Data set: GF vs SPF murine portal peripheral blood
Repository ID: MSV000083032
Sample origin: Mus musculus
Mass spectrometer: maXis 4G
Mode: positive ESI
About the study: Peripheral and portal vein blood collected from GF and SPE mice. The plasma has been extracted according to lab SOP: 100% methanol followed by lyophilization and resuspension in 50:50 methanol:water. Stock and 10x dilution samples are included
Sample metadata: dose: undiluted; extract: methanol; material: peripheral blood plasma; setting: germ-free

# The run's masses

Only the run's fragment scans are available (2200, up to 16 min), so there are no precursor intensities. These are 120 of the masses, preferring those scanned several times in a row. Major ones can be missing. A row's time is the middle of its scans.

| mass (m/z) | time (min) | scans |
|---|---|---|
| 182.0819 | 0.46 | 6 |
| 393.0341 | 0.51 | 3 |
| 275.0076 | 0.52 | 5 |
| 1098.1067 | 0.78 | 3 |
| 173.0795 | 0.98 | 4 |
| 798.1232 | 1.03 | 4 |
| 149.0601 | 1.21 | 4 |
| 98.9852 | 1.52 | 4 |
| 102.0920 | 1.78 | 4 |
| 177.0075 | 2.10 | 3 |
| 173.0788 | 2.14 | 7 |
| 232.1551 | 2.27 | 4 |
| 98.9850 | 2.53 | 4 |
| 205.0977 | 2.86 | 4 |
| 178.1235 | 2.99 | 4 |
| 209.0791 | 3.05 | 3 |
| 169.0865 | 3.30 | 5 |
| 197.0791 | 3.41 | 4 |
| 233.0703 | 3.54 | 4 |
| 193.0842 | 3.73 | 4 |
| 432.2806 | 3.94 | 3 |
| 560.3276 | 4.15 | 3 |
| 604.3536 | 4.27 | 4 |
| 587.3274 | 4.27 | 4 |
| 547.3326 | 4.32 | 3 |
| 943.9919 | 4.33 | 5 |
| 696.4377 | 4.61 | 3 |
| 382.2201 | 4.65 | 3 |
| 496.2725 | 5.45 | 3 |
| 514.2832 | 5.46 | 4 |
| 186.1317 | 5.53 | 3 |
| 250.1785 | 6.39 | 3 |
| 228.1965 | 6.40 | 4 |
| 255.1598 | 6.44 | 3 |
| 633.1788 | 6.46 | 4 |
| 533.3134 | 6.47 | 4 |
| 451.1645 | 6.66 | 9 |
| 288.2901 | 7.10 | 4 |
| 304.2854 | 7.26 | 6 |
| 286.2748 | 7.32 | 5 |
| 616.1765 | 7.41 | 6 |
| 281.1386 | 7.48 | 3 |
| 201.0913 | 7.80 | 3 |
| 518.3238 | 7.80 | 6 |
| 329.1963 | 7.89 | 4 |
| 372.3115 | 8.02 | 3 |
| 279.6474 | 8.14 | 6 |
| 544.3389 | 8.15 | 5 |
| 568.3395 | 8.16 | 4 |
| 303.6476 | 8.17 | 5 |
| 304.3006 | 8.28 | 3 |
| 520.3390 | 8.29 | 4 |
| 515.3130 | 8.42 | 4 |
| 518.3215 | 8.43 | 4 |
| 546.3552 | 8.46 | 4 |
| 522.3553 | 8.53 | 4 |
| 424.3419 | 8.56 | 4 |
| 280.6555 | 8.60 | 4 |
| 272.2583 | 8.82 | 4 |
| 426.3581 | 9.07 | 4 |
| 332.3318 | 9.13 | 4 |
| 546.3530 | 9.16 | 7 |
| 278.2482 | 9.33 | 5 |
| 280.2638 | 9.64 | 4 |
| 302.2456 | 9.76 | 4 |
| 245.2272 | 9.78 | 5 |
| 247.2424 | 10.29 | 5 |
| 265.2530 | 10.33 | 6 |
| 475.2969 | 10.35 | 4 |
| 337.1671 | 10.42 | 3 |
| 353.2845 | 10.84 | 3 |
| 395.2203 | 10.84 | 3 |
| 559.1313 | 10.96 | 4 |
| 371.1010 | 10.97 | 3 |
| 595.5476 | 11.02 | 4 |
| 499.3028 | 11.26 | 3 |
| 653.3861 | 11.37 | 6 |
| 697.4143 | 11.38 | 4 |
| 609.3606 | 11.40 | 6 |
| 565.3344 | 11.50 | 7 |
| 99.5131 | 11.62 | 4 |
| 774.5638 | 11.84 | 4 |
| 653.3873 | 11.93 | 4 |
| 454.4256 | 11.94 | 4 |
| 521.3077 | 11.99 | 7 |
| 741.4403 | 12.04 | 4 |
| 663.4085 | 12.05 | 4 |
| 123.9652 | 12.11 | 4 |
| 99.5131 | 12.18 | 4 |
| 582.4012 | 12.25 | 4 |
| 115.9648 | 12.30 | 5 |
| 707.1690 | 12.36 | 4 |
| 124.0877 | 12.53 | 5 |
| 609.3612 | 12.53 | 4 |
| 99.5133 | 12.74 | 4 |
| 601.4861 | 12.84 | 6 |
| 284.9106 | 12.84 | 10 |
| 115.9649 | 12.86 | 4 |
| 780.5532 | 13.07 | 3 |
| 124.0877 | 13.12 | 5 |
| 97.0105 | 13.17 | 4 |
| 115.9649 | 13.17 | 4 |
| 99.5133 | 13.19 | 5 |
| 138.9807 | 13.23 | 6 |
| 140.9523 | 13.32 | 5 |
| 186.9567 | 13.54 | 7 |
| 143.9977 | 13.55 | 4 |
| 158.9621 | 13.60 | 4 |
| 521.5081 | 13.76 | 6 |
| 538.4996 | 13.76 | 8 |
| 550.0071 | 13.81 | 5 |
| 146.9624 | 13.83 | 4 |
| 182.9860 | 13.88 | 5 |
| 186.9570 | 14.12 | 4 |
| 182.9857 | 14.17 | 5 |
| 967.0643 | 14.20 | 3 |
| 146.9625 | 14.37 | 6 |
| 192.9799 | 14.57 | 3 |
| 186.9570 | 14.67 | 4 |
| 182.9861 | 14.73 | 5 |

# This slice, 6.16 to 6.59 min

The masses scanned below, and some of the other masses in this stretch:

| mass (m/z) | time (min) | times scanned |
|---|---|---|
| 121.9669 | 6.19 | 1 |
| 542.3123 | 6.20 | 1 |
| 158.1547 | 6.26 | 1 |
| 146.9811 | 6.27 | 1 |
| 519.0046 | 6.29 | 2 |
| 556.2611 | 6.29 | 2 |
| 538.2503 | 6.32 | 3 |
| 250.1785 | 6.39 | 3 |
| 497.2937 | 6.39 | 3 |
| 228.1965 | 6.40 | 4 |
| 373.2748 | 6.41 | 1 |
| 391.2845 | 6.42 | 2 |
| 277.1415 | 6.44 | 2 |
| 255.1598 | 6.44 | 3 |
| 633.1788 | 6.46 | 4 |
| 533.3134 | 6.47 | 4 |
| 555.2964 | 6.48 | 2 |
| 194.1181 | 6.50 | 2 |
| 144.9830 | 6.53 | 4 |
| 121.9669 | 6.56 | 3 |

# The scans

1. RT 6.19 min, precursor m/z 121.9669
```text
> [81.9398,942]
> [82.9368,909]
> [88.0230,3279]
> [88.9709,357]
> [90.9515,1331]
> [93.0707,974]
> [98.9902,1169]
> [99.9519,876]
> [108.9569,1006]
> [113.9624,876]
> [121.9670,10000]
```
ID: Likely inorganic or metal-containing ion.

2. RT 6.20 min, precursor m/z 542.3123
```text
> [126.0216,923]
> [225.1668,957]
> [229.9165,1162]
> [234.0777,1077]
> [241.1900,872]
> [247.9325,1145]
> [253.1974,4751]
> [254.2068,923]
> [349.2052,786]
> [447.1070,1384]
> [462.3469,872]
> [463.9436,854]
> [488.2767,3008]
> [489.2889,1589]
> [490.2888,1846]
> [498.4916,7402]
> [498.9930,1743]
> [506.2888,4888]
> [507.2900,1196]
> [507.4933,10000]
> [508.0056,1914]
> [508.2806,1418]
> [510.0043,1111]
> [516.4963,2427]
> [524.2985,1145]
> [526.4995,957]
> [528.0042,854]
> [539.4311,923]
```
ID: Tentative composition C28H48NO7S+. A better scan would help confirm this. Much of the strong signal is not assigned to this ion.

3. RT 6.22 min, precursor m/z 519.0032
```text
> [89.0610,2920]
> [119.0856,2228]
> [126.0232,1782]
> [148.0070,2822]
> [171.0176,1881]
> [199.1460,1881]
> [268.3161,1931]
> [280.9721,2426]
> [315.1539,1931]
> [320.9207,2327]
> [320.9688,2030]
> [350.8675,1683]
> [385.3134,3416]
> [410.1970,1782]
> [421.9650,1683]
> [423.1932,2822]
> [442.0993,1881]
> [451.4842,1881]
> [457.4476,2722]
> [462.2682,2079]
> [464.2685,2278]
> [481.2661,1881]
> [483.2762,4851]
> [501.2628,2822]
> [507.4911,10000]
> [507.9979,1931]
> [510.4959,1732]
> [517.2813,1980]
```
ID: Small ions: 119.0856 C9H11+, 89.0610 C4H9O2+. Commonly read as 89.0610 (polyethylene glycol unit), though other structures fit. No formula scored well. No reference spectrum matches.

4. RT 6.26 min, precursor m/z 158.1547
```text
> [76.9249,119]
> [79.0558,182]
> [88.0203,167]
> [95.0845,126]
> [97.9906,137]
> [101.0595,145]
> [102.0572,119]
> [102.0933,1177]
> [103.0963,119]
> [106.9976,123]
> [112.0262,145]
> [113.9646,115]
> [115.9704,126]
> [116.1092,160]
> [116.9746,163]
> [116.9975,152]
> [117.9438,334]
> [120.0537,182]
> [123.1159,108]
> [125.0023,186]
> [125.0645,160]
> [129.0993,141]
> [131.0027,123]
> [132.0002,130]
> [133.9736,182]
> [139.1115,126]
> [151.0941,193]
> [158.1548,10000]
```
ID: Tentative composition C9H20NO+. The call may need more than this one scan.

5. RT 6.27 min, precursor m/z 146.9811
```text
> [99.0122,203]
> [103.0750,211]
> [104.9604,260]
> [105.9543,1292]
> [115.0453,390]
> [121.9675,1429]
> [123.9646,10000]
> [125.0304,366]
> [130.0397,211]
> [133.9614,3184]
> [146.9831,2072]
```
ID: Likely inorganic or metal-containing ion.

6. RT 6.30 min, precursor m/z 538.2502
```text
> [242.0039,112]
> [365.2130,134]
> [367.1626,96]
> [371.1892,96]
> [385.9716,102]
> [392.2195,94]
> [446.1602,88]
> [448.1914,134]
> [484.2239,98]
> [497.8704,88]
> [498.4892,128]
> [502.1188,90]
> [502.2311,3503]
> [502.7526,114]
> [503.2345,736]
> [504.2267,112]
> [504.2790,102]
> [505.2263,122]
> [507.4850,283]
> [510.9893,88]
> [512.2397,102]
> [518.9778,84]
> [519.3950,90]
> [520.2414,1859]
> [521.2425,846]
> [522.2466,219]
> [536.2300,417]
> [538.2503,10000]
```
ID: Precursor loses H2O to 520.2414, 2 H2O to 502.2311. No formula scored well. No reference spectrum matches.

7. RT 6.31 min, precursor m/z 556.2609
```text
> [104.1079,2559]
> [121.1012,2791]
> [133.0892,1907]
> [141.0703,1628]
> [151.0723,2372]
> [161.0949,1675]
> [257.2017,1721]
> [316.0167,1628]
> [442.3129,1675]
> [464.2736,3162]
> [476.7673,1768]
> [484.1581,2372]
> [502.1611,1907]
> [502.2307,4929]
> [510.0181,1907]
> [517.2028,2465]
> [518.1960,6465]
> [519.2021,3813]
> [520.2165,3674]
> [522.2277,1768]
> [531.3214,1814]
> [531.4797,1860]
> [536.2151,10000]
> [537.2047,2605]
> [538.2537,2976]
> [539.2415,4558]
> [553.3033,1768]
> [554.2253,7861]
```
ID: Precursor loses H2O to 538.2537, 3 H2O to 502.2307. Small ions: 141.0703 C11H9+, 121.1012 C9H13+, 104.1079 C5H14NO+. Commonly read as 104.1079 (choline), though other structures fit. No formula scored well. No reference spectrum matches.

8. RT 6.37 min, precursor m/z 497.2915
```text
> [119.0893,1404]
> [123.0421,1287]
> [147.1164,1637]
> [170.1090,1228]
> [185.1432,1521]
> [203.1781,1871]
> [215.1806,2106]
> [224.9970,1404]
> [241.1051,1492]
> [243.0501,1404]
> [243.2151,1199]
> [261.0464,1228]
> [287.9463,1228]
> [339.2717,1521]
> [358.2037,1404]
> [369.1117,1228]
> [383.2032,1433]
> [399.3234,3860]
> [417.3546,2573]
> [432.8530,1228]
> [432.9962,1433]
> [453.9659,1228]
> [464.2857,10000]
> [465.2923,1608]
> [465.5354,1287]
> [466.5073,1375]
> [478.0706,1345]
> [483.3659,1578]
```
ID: Tentative composition C27H45O6S+. A better scan would help confirm this. Much of the strong signal is not assigned to this ion.

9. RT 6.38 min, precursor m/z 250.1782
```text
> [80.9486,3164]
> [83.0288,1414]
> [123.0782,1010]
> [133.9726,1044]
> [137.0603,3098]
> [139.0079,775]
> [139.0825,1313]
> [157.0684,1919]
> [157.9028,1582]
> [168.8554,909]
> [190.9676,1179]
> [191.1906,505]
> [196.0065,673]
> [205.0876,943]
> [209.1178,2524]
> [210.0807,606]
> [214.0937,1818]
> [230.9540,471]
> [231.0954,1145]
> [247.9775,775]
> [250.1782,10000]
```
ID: Composition C13H25NNaO2+; not identified further. This ion alone may not settle the call.

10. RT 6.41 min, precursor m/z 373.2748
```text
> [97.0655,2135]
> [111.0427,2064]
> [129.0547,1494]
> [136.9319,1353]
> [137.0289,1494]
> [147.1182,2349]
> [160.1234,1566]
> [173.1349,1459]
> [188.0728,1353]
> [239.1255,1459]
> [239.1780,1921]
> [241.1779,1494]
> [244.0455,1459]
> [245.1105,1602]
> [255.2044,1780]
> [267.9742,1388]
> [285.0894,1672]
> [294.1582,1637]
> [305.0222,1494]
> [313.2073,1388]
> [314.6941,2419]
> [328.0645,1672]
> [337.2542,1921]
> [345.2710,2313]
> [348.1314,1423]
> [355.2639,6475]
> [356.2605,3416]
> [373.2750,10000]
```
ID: Tentative composition C24H37O3+. Much of the strong signal is not assigned to this ion.

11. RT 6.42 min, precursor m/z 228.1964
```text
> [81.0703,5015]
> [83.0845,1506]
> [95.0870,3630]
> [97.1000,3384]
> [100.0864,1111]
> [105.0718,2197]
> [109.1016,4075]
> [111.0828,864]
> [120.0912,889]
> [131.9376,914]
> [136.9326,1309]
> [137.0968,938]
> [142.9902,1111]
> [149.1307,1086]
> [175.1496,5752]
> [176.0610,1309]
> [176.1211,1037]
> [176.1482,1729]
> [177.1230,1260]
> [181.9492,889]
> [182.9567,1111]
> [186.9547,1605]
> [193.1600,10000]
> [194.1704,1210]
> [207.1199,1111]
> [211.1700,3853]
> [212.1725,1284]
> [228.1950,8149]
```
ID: Precursor loses NH3 to 211.1700, H2O + NH3 to 193.1600. Candidate ion formulas, none certain: C13H26NO2+ 0.70. The first would be C13H25NO2 as [M+H]+. If C13H26NO2+: assigned ions: 211.1700 C13H23O2+, 193.1600 C13H21O+, 175.1496 C13H19+, 109.1016 C8H13+, 95.0870 C7H11+, 81.0703 C6H9+. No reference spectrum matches.

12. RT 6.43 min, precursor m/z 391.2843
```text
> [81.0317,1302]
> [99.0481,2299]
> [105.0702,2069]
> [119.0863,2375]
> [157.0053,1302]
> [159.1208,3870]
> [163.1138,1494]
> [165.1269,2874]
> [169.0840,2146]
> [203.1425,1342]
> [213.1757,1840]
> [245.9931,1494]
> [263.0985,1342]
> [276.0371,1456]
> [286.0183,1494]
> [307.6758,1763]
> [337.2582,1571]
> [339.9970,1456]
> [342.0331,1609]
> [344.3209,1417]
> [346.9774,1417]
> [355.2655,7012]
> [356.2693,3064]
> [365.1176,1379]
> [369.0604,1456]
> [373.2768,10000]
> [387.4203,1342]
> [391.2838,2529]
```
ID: Composition C24H39O4+; not identified further. Much of the strong signal is not assigned to this ion.

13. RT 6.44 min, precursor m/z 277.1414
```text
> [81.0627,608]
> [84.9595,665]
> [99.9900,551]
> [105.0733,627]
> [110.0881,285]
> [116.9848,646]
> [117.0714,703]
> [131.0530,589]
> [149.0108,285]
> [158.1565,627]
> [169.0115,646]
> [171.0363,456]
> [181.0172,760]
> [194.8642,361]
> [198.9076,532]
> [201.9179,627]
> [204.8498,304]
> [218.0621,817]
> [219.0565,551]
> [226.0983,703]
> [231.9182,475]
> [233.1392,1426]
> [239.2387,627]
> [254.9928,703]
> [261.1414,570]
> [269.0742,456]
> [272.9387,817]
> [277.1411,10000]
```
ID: Composition C14H22NaO4+; not identified further. This ion alone may not settle the call.

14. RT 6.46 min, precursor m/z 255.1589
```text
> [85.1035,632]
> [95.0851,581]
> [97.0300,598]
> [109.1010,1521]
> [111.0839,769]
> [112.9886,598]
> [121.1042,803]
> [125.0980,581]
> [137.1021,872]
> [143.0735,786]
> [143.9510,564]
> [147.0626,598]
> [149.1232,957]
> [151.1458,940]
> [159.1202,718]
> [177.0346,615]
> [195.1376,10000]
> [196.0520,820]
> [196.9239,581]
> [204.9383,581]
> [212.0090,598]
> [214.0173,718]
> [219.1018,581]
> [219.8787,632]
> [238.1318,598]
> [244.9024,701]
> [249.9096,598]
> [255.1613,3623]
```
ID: Composition C14H23O4+; not identified further. A better scan would help confirm this.

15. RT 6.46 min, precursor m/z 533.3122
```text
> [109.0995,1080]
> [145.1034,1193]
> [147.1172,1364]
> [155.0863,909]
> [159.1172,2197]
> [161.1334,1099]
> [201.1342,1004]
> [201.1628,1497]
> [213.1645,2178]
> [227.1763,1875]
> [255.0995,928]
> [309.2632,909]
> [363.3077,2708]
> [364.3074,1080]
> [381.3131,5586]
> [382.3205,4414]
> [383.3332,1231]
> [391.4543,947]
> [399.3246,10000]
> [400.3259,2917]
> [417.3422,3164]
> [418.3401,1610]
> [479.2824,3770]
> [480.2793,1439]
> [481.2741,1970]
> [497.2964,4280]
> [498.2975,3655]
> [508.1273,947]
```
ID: Composition C27H49O8S+; not identified further. Much of the strong signal is not assigned to this ion.

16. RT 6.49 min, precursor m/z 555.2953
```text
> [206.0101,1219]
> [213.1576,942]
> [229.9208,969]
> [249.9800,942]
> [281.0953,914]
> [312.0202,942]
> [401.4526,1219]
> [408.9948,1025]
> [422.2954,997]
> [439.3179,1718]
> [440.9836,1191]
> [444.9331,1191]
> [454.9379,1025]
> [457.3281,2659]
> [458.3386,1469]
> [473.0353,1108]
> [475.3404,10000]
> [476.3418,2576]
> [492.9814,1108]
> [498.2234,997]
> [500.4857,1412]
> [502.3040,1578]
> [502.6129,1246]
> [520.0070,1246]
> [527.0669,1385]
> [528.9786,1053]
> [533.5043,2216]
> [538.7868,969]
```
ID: Tentative composition C27H48NaO8S+. Much of the strong signal is not assigned to this ion.

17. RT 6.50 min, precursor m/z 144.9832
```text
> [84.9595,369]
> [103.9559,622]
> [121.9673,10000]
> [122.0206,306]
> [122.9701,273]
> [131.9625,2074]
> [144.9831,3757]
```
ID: Likely inorganic or metal-containing ion.

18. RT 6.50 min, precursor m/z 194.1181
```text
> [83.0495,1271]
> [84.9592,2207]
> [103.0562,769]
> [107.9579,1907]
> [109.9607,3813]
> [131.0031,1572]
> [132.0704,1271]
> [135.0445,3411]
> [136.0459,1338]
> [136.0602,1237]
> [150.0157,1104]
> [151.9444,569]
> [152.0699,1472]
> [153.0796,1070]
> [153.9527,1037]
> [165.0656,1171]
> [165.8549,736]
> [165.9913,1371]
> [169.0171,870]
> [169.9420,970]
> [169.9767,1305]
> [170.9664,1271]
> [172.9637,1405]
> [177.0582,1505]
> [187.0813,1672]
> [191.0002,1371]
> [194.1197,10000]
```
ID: Tentative composition C11H16NO2+.

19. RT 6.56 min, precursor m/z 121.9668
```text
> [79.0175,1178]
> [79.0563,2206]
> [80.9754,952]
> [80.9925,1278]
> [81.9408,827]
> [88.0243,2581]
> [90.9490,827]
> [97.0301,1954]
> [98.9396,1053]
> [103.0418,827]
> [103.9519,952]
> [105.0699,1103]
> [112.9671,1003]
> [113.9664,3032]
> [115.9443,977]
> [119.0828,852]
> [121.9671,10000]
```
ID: Likely inorganic or metal-containing ion. A better scan would help confirm this.

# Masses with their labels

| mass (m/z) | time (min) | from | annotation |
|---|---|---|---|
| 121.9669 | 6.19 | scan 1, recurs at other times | probably an inorganic or metal-containing ion (perhaps background, or a peak's tail) |
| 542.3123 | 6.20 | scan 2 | tentatively C28H48NO7S+ (the spectrum may be mixed) |
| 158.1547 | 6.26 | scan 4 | tentatively C9H20NO+ |
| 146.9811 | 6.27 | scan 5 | probably an inorganic or metal-containing ion |
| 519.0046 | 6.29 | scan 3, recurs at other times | unknown (perhaps background, or a peak's tail) |
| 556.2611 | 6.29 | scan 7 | unknown |
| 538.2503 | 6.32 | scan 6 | unknown |
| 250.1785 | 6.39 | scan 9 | probably C13H25NNaO2+ |
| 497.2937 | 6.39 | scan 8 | tentatively C27H45O6S+ (the spectrum may be mixed) |
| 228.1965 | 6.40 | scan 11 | unknown |
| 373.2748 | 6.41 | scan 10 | tentatively C24H37O3+ (the spectrum may be mixed) |
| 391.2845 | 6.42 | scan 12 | probably C24H39O4+ (the spectrum may be mixed) |
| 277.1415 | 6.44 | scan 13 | probably C14H22NaO4+ |
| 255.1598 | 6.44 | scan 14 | probably C14H23O4+ |
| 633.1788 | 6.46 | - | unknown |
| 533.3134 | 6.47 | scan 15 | probably C27H49O8S+ (the spectrum may be mixed) |
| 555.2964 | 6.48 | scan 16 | tentatively C27H48NaO8S+ (the spectrum may be mixed) |
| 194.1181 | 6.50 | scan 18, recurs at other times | tentatively C11H16NO2+ (perhaps background, or a peak's tail) |
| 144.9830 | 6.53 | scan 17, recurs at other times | probably an inorganic or metal-containing ion (perhaps background, or a peak's tail) |
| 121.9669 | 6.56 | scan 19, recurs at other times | probably an inorganic or metal-containing ion (perhaps background, or a peak's tail) |